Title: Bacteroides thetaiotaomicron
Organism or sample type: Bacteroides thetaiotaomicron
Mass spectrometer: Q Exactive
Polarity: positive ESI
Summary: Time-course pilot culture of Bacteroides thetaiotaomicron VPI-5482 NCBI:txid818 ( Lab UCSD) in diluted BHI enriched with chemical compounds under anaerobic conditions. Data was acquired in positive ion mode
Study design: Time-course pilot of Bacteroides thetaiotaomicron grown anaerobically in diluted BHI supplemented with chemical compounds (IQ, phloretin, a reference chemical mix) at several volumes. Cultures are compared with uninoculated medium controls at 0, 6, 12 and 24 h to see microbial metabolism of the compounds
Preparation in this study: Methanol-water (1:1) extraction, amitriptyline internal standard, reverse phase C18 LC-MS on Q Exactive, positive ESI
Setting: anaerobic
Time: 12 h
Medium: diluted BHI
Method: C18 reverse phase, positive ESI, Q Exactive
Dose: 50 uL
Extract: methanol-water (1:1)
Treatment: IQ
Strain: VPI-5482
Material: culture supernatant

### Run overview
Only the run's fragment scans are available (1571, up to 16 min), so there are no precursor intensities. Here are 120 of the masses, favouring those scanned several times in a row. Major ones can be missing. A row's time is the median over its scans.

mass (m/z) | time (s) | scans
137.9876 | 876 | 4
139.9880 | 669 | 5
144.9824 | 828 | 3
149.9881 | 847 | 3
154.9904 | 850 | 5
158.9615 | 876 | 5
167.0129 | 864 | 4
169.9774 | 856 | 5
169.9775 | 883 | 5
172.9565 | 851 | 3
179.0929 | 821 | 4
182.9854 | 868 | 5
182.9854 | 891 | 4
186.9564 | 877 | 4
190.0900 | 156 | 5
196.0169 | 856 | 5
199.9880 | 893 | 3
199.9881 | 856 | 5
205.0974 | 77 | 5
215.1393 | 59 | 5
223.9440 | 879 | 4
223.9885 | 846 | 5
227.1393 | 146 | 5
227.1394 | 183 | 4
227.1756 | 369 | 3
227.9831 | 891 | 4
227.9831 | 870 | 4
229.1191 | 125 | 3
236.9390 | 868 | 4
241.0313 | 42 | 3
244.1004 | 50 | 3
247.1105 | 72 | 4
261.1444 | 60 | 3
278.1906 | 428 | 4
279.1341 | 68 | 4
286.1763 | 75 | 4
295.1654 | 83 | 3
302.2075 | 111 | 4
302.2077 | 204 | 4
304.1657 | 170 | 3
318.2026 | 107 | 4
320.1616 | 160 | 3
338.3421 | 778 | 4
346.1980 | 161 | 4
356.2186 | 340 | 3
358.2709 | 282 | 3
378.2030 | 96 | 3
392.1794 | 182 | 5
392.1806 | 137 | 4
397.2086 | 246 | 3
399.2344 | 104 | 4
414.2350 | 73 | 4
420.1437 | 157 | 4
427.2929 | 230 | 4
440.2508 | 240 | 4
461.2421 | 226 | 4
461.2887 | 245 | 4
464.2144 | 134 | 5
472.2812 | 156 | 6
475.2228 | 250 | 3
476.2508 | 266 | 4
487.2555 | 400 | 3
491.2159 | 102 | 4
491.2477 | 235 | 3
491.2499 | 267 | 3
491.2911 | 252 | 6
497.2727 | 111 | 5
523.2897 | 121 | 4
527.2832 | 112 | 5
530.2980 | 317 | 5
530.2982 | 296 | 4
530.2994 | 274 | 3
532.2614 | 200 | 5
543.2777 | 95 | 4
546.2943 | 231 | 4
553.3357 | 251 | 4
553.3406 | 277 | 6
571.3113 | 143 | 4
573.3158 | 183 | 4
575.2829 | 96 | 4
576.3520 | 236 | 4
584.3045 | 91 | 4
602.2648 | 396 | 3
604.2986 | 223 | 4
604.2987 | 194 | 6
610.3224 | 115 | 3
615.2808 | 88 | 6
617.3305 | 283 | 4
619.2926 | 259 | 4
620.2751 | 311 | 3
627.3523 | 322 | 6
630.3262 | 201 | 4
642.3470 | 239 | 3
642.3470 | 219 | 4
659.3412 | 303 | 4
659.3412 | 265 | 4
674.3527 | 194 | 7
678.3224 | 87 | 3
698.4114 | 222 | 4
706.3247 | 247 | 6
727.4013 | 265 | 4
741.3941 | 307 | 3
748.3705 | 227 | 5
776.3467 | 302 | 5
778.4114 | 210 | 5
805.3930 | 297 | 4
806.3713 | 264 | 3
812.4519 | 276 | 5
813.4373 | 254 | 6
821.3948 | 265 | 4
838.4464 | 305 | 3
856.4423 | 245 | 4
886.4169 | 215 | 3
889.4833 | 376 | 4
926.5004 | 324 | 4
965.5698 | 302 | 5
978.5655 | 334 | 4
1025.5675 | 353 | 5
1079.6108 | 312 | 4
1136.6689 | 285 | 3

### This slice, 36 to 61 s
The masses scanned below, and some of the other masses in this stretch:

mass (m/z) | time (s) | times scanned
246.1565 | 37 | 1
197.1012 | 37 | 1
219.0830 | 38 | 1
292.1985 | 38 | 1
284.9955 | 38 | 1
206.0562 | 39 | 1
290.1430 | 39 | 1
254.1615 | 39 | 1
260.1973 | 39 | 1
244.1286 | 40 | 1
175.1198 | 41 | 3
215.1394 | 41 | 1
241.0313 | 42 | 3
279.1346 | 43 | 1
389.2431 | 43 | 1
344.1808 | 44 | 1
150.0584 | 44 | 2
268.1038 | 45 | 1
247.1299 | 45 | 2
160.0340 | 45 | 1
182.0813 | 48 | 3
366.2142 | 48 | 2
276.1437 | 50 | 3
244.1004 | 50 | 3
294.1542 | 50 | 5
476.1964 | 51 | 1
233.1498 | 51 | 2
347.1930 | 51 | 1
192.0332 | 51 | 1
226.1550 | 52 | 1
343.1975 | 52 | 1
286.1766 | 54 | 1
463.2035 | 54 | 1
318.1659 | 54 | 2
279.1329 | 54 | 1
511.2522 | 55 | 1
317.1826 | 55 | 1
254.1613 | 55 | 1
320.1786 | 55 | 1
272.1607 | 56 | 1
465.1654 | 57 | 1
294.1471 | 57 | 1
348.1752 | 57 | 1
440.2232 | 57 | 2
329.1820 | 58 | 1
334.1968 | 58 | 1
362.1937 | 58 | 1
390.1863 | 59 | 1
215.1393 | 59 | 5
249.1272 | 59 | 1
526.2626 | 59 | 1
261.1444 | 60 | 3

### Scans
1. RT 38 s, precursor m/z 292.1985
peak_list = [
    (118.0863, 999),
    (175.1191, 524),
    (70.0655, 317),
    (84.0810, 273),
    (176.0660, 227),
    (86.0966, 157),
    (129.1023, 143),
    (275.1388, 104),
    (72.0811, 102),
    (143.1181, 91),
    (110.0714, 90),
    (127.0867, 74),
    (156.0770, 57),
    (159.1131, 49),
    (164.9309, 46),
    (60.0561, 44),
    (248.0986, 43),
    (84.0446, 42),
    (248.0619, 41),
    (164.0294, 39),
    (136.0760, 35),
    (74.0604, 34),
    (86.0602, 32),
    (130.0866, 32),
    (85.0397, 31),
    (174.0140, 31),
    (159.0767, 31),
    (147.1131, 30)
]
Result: Best ion formula, uncertain: C11H26N5O4+. This ion alone may not settle the call. Estimated probability 0.53.
Peak formulas, by exact mass: 70.0655 C4H8N+ | 72.0811 C4H10N+ | 84.0446 C4H6NO+ | 84.0810 C5H10N+ | 86.0966 C5H12N+ | 110.0714 C5H8N3+ | 118.0863 C5H12NO2+ | 127.0867 C6H11N2O+ | 129.1023 C6H13N2O+ | 143.1181 C7H15N2O+ | 156.0770 C6H10N3O2+ | 159.1131 C7H15N2O2+ | 175.1191 C6H15N4O2+ | 176.0660 C5H10N3O4+

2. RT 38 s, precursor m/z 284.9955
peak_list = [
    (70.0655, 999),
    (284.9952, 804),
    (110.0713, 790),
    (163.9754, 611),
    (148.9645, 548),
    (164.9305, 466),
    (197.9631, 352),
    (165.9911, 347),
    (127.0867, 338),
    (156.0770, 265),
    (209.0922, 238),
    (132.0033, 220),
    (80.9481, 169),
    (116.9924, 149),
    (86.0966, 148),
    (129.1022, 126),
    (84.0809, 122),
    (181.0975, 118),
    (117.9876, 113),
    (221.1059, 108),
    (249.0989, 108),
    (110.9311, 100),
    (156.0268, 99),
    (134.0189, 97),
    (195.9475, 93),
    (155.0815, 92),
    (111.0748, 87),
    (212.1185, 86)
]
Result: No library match. No formula scored well. Low-mass fragments fit 84.0809 C5H10N+, 70.0655 C4H8N+.

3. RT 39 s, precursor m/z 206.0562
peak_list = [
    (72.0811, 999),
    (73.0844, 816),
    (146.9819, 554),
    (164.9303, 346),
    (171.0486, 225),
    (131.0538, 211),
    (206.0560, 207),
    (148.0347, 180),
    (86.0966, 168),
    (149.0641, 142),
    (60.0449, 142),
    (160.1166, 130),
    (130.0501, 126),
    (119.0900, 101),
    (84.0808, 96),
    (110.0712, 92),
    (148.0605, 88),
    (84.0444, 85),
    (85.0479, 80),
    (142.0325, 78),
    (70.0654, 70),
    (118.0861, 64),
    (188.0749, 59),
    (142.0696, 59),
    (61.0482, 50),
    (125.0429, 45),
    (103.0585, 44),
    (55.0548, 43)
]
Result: Best ion formula, uncertain: C5H14NNaO4P+. This scan alone may not settle the call.

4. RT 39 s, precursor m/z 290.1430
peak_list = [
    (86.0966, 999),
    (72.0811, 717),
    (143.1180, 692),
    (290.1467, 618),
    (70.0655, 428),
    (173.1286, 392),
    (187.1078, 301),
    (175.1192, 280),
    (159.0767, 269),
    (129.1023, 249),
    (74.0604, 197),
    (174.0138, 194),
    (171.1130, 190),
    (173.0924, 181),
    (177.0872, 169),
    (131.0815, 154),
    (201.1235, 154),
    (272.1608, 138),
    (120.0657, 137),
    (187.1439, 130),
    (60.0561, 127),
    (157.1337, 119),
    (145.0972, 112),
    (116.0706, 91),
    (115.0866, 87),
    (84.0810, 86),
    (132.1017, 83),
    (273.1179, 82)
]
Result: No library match. No formula scored well. Low-mass fragments fit 132.1017 C6H14NO2+, 131.0815 C5H11N2O2+, 120.0657 C4H10NO3+, 116.0706 C5H10NO2+, 86.0966 C5H12N+, 84.0810 C5H10N+, 74.0604 C3H8NO+, 72.0811 C4H10N+, 70.0655 C4H8N+.

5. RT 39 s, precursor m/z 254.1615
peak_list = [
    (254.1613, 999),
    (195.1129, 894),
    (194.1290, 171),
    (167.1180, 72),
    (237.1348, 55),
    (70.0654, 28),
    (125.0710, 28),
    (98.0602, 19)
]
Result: Tentatively Verpacamide A, NC(N)=NCCCC1NC(=O)C2CCCN2C1=O or a related isomer (C11H19N5O2, [M+H]+). Estimated probability 0.60. Class: Carboxylic acids and derivatives.
Peak formulas, by exact mass: 167.1180 C9H15N2O+ | 194.1290 C10H16N3O+ | 195.1129 C10H15N2O2+ | 237.1348 C11H17N4O2+ | 254.1613 C11H20N5O2+ (precursor)

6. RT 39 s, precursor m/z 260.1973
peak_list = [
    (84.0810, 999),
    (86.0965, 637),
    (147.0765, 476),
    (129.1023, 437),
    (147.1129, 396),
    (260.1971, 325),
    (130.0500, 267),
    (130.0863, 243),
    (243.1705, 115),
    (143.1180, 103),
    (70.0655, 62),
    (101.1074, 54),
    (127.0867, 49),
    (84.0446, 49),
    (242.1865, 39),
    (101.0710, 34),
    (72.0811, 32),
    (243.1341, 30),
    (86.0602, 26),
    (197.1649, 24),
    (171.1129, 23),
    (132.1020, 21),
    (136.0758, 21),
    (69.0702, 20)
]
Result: Ion C12H26N3O3+, likely [M+H]+ of C12H25N3O3; structure open. Estimated probability 0.98. Class: Carboxylic acids and derivatives.
Peak formulas, by exact mass: 70.0655 C4H8N+ | 84.0446 C4H6NO+ | 84.0810 C5H10N+ | 86.0965 C5H12N+ | 101.1074 C5H13N2+ | 127.0867 C6H11N2O+ | 129.1023 C6H13N2O+ | 130.0500 C5H8NO3+ | 130.0863 C6H12NO2+ | 143.1180 C7H15N2O+ | 147.0765 C5H11N2O3+ | 147.1129 C6H15N2O2+ | 243.1705 C12H23N2O3+ | 260.1971 C12H26N3O3+ (precursor)
Possible structures for C12H25N3O3 [M+H]+ (probability): 9% Lysyl-Isoleucine, CCC(C)C(NC(=O)C(N)CCCCN)C(=O)O | 5% isoleucyl-lysine, CCC(C)C(N)C(=O)NC(CCCCN)C(=O)O | 5% H-Lys-Leu-OH, CC(C)CC(NC(=O)C(N)CCCCN)C(=O)O | 3% 6-amino-2-(2-aminohexanoylamino)hexanoic acid, CCCCC(N)C(=O)NC(CCCCN)C(=O)O | 78% other

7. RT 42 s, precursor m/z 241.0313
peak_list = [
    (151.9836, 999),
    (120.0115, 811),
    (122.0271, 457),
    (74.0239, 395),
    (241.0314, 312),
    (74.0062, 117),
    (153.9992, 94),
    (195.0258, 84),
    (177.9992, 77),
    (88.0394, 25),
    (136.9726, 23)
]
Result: Neutral formula C6H12N2O4S2 ([M+H]+); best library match Cystine, SMILES NC(CSSCC(N)C(=O)O)C(=O)O. Belongs to Carboxylic acids and derivatives.
Peak formulas, by exact mass: 74.0062 C2H4NS+ | 74.0239 C2H4NO2+ | 88.0394 C3H6NO2+ | 120.0115 C3H6NO2S+ | 122.0271 C3H8NO2S+ | 136.9726 C3H5O2S2+ | 151.9836 C3H6NO2S2+ | 153.9992 C3H8NO2S2+ | 177.9992 C5H8NO2S2+ | 195.0258 C5H11N2O2S2+ | 241.0314 C6H13N2O4S2+ (precursor)

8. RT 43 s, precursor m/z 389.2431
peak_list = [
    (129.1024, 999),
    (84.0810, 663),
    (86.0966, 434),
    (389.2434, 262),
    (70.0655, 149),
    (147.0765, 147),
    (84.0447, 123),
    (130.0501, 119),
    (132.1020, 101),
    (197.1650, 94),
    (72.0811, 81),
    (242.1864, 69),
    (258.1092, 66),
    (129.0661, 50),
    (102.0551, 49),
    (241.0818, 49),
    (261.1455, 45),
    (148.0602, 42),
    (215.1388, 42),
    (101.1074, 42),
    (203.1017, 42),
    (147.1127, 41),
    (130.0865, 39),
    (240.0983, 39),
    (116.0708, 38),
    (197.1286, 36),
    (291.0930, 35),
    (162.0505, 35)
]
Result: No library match. Tentative formulas, best first: C22H33N2O4+ 0.80. If right, neutral C22H32N2O4, [M+H]+. If C22H33N2O4+: assigned ions: 215.1388 C10H19N2O3+, 197.1650 C11H21N2O+, 148.0602 C5H10NO4+, 147.1127 C6H15N2O2+, 147.0765 C5H11N2O3+, 132.1020 C6H14NO2+, 130.0501 C5H8NO3+, 129.1024 C6H13N2O+, 129.0661 C5H9N2O2+, 102.0551 C4H8NO2+, 101.1074 C5H13N2+, 86.0966 C5H12N+, 84.0810 C5H10N+, 84.0447 C4H6NO+, 72.0811 C4H10N+, 70.0655 C4H8N+.

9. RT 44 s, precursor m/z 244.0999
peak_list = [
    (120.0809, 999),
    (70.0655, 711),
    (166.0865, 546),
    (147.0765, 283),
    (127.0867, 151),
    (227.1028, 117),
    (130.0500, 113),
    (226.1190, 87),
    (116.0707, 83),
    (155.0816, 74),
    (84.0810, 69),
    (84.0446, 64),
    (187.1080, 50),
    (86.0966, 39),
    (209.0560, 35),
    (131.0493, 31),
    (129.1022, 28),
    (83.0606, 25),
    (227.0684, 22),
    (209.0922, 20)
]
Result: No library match. Tentative formulas, best first: C11H18NO3S+ 0.18. Low-mass fragments fit 166.0865 C9H12NO2+, 147.0765 C5H11N2O3+, 130.0500 C5H8NO3+, 120.0809 C8H10N+, 116.0707 C5H10NO2+, 84.0810 C5H10N+, 84.0446 C4H6NO+, 70.0655 C4H8N+.

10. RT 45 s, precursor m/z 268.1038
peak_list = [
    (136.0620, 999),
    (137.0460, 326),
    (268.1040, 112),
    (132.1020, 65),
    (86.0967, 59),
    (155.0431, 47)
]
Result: Likely Adenosine, Nc1ncnc2c1ncn2C1OC(CO)C(O)C1O (C10H13N5O4, [M+H]+). Estimated probability 0.81. Class: Purine nucleosides.
Peak formulas, by exact mass: 136.0620 C5H6N5+ protonated adenine | 137.0460 C5H5N4O+ | 268.1040 C10H14N5O4+ (precursor)
Possible structures for C10H13N5O4 [M+H]+ (probability): 81% Adenosine, Nc1ncnc2c1ncn2C1OC(CO)C(O)C1O | 19% other

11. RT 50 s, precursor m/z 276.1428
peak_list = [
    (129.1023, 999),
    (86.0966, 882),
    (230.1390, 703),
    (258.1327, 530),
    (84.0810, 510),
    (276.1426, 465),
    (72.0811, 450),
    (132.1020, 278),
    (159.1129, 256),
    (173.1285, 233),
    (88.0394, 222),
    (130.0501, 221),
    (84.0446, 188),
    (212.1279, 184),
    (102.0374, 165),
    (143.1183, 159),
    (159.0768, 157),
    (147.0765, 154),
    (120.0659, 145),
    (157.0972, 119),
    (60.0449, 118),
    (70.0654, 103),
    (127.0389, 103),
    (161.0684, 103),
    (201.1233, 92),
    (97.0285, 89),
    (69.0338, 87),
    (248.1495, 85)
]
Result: Best ion formula, uncertain: C12H22NO6+. Estimated probability 0.80.
Peak formulas, by exact mass: 60.0449 C2H6NO+ | 69.0338 C4H5O+ | 70.0654 C4H8N+ | 72.0811 C4H10N+ | 84.0446 C4H6NO+ | 84.0810 C5H10N+ | 86.0966 C5H12N+ | 88.0394 C3H6NO2+ | 97.0285 C5H5O2+ | 120.0659 C4H10NO3+ | 127.0389 C6H7O3+ | 130.0501 C5H8NO3+ | 132.1020 C6H14NO2+ | 212.1279 C11H18NO3+ | 230.1390 C11H20NO4+ | 248.1495 C11H22NO5+ | 276.1426 C12H22NO6+ (precursor)

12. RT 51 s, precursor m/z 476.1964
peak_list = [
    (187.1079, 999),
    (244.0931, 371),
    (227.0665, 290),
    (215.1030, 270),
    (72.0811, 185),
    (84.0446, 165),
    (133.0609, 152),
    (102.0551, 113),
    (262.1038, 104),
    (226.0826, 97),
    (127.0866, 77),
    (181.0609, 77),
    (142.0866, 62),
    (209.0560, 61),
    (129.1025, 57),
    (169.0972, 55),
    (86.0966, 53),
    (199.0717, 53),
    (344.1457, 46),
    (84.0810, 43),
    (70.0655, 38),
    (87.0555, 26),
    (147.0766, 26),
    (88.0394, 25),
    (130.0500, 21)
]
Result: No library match. No formula scored well. Low-mass fragments fit 169.0972 C8H13N2O2+, 142.0866 C7H12NO2+, 129.1025 C6H13N2O+, 127.0866 C6H11N2O+, 102.0551 C4H8NO2+, 86.0966 C5H12N+, 84.0446 C4H6NO+, 72.0811 C4H10N+.

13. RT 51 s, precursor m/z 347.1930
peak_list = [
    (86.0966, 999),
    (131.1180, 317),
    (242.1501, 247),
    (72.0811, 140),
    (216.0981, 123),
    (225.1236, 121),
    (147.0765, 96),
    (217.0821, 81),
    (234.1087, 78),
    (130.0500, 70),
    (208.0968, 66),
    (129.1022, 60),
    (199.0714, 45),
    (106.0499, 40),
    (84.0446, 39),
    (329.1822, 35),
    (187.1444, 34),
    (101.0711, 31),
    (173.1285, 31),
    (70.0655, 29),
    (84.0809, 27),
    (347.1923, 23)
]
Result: Tentatively Ile-Gln-Ser, CCC(C)C(N)C(=O)NC(CCC(N)=O)C(=O)NC(CO)C(=O)O or a related isomer (C14H26N4O6, [M+H]+). Estimated probability 0.51. Class: Polypeptides.
Peak formulas, by exact mass: 72.0811 C4H10N+ | 86.0966 C5H12N+ | 106.0499 C3H8NO3+ | 129.1022 C6H13N2O+ | 130.0500 C5H8NO3+ | 131.1180 C6H15N2O+ | 147.0765 C5H11N2O3+ | 199.0714 C8H11N2O4+ | 208.0968 C11H14NO3+ | 216.0981 C8H14N3O4+ | 217.0821 C8H13N2O5+ | 225.1236 C11H17N2O3+ | 234.1087 C8H16N3O5+ | 242.1501 C11H20N3O3+ | 347.1923 C14H27N4O6+ (precursor)
Possible structures for C14H26N4O6 [M+H]+ (probability): 20% Ile-Gln-Ser, CCC(C)C(N)C(=O)NC(CCC(N)=O)C(=O)NC(CO)C(=O)O | 12% Leu-Gln-Ser, CC(C)CC(N)C(=O)NC(CCC(N)=O)C(=O)NC(CO)C(=O)O | 68% other

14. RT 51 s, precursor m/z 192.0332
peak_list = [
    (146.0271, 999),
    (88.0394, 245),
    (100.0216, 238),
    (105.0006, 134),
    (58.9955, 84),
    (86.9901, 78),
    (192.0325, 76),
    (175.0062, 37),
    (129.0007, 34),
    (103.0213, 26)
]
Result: [M+H]+ of C6H9NO4S; best candidate, uncertain: 2-methyl-1,3-thiazolidine-2,4-dicarboxylic acid, CC1(C(=O)O)NC(C(=O)O)CS1. Estimated probability 0.50. Class: Carboxylic acids and derivatives.
Peak formulas, by exact mass: 58.9955 C2H3S+ | 86.9901 C3H3OS+ | 88.0394 C3H6NO2+ | 100.0216 C4H6NS+ | 105.0006 C3H5O2S+ | 146.0271 C5H8NO2S+ | 192.0325 C6H10NO4S+ (precursor)
Possible structures for C6H9NO4S [M+H]+ (probability): 50% 2-methyl-1,3-thiazolidine-2,4-dicarboxylic acid, CC1(C(=O)O)NC(C(=O)O)CS1 | 8% 2-(carboxymethyl)-1,3-thiazolidine-4-carboxylic acid, O=C(O)CC1NC(C(=O)O)CS1 | 5% 2-methyl-1,3-thiazolidine-2,5-dicarboxylic acid, CC1(C(=O)O)NCC(C(=O)O)S1 | 4% thiomorpholine-3,5-dicarboxylic acid, O=C(O)C1CSCC(C(=O)O)N1 | 33% other

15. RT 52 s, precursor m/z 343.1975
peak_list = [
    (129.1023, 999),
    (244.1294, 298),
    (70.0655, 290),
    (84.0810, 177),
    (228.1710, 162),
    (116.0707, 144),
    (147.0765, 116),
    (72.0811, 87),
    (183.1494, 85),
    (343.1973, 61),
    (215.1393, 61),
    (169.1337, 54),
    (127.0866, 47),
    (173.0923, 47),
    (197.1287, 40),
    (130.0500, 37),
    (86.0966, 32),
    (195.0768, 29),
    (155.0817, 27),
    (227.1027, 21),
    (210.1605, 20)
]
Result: Ion C15H27N4O5+, likely [M+H]+ of C15H26N4O5; structure open. Estimated probability 0.75.
Peak formulas, by exact mass: 70.0655 C4H8N+ | 72.0811 C4H10N+ | 84.0810 C5H10N+ | 116.0707 C5H10NO2+ | 127.0866 C6H11N2O+ | 129.1023 C6H13N2O+ | 147.0765 C5H11N2O3+ | 169.1337 C9H17N2O+ | 173.0923 C7H13N2O3+ | 183.1494 C10H19N2O+ | 215.1393 C10H19N2O3+ | 228.1710 C11H22N3O2+ | 244.1294 C10H18N3O4+ | 343.1973 C15H27N4O5+ (precursor)

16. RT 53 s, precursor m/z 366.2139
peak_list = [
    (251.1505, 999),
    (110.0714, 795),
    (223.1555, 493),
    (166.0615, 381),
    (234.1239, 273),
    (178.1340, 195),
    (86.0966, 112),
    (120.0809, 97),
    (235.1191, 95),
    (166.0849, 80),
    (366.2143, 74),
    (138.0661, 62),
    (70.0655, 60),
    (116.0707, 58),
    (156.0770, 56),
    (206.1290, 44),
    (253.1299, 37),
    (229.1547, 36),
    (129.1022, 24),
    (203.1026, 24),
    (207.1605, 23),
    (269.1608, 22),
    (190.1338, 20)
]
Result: Tentatively CC(C)CC(N)C(=O)NC(Cc1cnc[nH]1)C(=O)N1CCCC1C(=O)O or a related isomer (C17H27N5O4, [M+H]+). Estimated probability 0.53.
Peak formulas, by exact mass: 70.0655 C4H8N+ | 86.0966 C5H12N+ | 110.0714 C5H8N3+ | 116.0707 C5H10NO2+ | 120.0809 C8H10N+ | 138.0661 C6H8N3O+ | 156.0770 C6H10N3O2+ | 166.0615 C7H8N3O2+ | 178.1340 C10H16N3+ | 206.1290 C11H16N3O+ | 223.1555 C11H19N4O+ | 234.1239 C12H16N3O2+ | 235.1191 C11H15N4O2+ | 251.1505 C12H19N4O2+ | 366.2143 C17H28N5O4+ (precursor)
Possible structures for C17H27N5O4 [M+H]+ (probability): 39% CC(C)CC(N)C(=O)NC(Cc1cnc[nH]1)C(=O)N1CCCC1C(=O)O | 17% CCC(C)C(N)C(=O)NC(Cc1cnc[nH]1)C(=O)N1CCCC1C(=O)O | 44% other

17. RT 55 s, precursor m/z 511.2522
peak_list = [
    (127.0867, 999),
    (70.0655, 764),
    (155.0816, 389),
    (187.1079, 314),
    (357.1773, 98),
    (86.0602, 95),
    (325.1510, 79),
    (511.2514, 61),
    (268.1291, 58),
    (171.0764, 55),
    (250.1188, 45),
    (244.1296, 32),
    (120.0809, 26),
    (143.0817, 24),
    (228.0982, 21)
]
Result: Tentatively CC(NC(=O)C1CCCN1C(=O)CNC(=O)C1CC(O)CN1C(=O)C1CCCN1C(=O)CN)C(=O)O or a related isomer (C22H34N6O8, [M+H]+). Estimated probability 0.65. Class: Polypeptides.
Peak formulas, by exact mass: 70.0655 C4H8N+ | 86.0602 C4H8NO+ | 127.0867 C6H11N2O+ | 155.0816 C7H11N2O2+ | 171.0764 C7H11N2O3+ | 187.1079 C8H15N2O3+ | 250.1188 C12H16N3O3+ | 268.1291 C12H18N3O4+ | 325.1510 C14H21N4O5+ | 357.1773 C15H25N4O6+ | 511.2514 C22H35N6O8+ (precursor)

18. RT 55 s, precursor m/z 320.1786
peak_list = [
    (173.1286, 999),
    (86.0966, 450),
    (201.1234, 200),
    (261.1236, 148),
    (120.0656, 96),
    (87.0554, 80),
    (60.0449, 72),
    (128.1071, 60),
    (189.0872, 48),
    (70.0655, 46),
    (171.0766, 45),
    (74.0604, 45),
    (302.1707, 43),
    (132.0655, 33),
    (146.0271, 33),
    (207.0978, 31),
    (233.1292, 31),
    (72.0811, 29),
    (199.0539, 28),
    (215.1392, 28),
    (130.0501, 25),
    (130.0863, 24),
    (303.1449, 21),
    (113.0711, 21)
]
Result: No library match. No formula scored well. Low-mass fragments fit 128.1071 C7H14NO+, 120.0656 C4H10NO3+, 87.0554 C3H7N2O+, 86.0966 C5H12N+, 60.0449 C2H6NO+.

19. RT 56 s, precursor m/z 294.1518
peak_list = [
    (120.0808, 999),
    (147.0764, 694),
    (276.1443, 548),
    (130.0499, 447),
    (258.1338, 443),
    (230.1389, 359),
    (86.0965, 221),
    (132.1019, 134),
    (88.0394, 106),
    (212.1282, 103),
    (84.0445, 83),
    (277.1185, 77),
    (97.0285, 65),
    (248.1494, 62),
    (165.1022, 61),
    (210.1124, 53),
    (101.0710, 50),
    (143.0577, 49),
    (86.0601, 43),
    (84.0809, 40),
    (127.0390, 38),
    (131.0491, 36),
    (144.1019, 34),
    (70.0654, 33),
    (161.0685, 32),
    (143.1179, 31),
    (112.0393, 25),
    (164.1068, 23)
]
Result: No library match. No formula scored well. Low-mass fragments fit 165.1022 C9H13N2O+, 147.0764 C5H11N2O3+, 132.1019 C6H14NO2+, 120.0808 C8H10N+, 97.0285 C5H5O2+, 88.0394 C3H6NO2+, 86.0965 C5H12N+, 84.0445 C4H6NO+.

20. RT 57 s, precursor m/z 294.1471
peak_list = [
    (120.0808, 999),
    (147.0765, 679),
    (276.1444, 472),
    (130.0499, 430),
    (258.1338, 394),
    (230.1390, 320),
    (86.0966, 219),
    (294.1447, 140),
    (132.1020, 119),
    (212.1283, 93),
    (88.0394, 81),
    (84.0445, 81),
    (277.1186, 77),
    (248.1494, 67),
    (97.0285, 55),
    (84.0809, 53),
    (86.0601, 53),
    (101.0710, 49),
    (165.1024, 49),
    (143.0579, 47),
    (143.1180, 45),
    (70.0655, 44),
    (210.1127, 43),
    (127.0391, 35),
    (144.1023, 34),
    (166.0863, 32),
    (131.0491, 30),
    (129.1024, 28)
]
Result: Ion C14H20N3O4+, likely [M+H]+ of C14H19N3O4; structure open. Estimated probability 0.78.
Peak formulas, by exact mass: 70.0655 C4H8N+ | 84.0445 C4H6NO+ | 84.0809 C5H10N+ | 86.0601 C4H8NO+ | 86.0966 C5H12N+ | 88.0394 C3H6NO2+ | 97.0285 C5H5O2+ | 101.0710 C4H9N2O+ | 120.0808 C8H10N+ | 130.0499 C5H8NO3+ | 132.1020 C6H14NO2+ | 143.1180 C7H15N2O+ | 147.0765 C5H11N2O3+ | 165.1024 C9H13N2O+ | 210.1127 C11H16NO3+ | 212.1283 C11H18NO3+ | 277.1186 C14H17N2O4+ | 294.1447 C14H20N3O4+ (precursor)

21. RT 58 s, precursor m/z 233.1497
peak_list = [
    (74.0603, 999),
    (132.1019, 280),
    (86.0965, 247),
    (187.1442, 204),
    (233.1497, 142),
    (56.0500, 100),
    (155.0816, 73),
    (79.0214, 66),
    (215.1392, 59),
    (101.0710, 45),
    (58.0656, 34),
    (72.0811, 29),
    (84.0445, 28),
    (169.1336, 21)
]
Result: Ion C10H21N2O4+, likely [M+H]+ of C10H20N2O4; structure open. Estimated probability 0.99. Class: Carboxylic acids and derivatives.
Peak formulas, by exact mass: 56.0500 C3H6N+ | 74.0603 C3H8NO+ | 86.0965 C5H12N+ | 101.0710 C4H9N2O+ | 132.1019 C6H14NO2+ | 155.0816 C7H11N2O2+ | 187.1442 C9H19N2O2+ | 215.1392 C10H19N2O3+ | 233.1497 C10H21N2O4+ (precursor)

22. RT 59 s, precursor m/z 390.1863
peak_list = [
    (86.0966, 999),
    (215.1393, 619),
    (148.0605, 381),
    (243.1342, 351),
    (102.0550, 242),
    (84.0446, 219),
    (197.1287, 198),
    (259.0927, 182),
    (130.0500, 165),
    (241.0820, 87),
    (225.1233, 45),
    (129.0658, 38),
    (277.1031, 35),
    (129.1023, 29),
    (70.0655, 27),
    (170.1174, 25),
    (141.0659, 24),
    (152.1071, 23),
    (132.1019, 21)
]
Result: Tentatively Leu-Glu-Glu, CC(C)CC(N)C(=O)NC(CCC(=O)O)C(=O)NC(CCC(=O)O)C(=O)O or a related isomer (C16H27N3O8, [M+H]+). Estimated probability 0.52. Class: Polypeptides.
Peak formulas, by exact mass: 84.0446 C4H6NO+ | 86.0966 C5H12N+ | 102.0550 C4H8NO2+ | 130.0500 C5H8NO3+ | 148.0605 C5H10NO4+ | 197.1287 C10H17N2O2+ | 215.1393 C10H19N2O3+ | 225.1233 C11H17N2O3+ | 241.0820 C10H13N2O5+ | 243.1342 C11H19N2O4+ | 259.0927 C10H15N2O6+
Possible structures for C16H27N3O8 [M+H]+ (probability): 40% Leu-Glu-Glu, CC(C)CC(N)C(=O)NC(CCC(=O)O)C(=O)NC(CCC(=O)O)C(=O)O | 6% Ile-Glu-Glu, CCC(C)C(N)C(=O)NC(CCC(=O)O)C(=O)NC(CCC(=O)O)C(=O)O | 54% other

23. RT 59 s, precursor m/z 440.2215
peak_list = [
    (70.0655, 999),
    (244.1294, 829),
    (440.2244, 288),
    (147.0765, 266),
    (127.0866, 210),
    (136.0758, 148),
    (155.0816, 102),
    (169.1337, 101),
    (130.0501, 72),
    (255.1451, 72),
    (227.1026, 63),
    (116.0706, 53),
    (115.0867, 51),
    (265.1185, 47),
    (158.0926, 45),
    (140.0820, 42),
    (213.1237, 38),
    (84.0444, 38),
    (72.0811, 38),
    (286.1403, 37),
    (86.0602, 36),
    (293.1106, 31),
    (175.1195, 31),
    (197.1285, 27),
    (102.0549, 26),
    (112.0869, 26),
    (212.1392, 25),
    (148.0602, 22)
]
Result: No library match. Tentative formulas, best first: C21H34N3O5S+ 0.19. Low-mass fragments fit 169.1337 C9H17N2O+, 155.0816 C7H11N2O2+, 147.0765 C5H11N2O3+, 136.0758 C8H10NO+, 130.0501 C5H8NO3+, 127.0866 C6H11N2O+, 116.0706 C5H10NO2+, 115.0867 C5H11N2O+, 70.0655 C4H8N+.

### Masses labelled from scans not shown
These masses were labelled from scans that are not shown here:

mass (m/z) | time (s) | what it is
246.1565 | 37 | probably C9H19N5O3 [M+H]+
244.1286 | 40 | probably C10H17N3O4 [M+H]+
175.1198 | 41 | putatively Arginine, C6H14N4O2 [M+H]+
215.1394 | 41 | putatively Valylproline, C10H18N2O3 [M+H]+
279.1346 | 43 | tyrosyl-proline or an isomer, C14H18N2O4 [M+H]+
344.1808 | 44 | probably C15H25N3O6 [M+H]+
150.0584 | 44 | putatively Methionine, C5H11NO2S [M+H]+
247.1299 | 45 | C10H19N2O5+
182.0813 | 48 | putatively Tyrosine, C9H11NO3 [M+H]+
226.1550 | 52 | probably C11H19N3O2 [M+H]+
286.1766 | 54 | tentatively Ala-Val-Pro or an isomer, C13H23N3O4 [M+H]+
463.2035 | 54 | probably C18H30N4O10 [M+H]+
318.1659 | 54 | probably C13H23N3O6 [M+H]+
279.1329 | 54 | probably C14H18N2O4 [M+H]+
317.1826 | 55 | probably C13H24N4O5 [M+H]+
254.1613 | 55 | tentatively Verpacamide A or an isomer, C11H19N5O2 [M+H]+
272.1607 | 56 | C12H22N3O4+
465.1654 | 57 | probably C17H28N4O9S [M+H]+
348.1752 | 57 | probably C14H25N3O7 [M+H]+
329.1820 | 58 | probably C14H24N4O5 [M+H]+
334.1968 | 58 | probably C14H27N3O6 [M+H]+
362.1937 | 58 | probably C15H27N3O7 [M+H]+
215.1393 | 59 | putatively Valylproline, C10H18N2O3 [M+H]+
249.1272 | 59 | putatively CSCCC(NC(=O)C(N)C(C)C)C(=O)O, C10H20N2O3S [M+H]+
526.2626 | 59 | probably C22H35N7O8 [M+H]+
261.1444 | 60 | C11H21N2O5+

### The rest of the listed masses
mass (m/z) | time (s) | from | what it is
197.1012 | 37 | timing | probably [M+Na]+ of the molecule that gives 175.1198 (putatively Arginine)
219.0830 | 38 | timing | probably [M+2Na-H]+ of the molecule that gives 175.1198 (putatively Arginine)
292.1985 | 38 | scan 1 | tentatively C11H26N5O4+
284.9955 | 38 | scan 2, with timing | probably [M+2Na-H]+ of the molecule that gives 241.0313 (putatively Cystine)
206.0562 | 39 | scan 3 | tentatively C5H14NNaO4P+
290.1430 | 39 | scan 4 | unlabelled
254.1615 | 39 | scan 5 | tentatively Verpacamide A or an isomer, C11H19N5O2 [M+H]+
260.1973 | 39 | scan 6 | probably C12H25N3O3 [M+H]+
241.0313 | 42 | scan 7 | putatively Cystine, C6H12N2O4S2 [M+H]+
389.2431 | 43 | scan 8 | unlabelled
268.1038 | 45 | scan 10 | likely Adenosine, C10H13N5O4 [M+H]+
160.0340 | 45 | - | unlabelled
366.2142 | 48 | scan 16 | tentatively CC(C)CC(N)C(=O)NC(Cc1cnc[nH]1)C(=O)N1CCCC1C(=O)O or an isomer, C17H27N5O4 [M+H]+
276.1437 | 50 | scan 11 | tentatively C12H22NO6+
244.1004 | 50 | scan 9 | unlabelled
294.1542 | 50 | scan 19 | unlabelled
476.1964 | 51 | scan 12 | unlabelled
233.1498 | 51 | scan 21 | probably C10H20N2O4 [M+H]+
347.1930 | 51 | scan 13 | tentatively Ile-Gln-Ser or an isomer, C14H26N4O6 [M+H]+
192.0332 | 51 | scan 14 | tentatively 2-methyl-1,3-thiazolidine-2,4-dicarboxylic acid, C6H9NO4S [M+H]+
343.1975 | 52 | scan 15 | probably C15H26N4O5 [M+H]+
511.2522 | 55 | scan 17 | tentatively CC(NC(=O)C1CCCN1C(=O)CNC(=O)C1CC(O)CN1C(=O)C1CCCN1C(=O)CN)C(=O)O or an isomer, C22H34N6O8 [M+H]+
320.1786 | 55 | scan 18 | unlabelled
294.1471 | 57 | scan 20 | probably C14H19N3O4 [M+H]+
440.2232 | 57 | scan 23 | unlabelled
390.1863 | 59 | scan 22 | tentatively Leu-Glu-Glu or an isomer, C16H27N3O8 [M+H]+

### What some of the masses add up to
- At 41 s, 3 masses probably come from one molecule, putatively Arginine (C6H14N4O2): 175.1198 [M+H]+, 197.1012 [M+Na]+ and 219.0830 [M+2Na-H]+.
- At 42 s, 2 masses probably come from one molecule, putatively Cystine (C6H12N2O4S2): 241.0313 [M+H]+ and 284.9955 [M+2Na-H]+.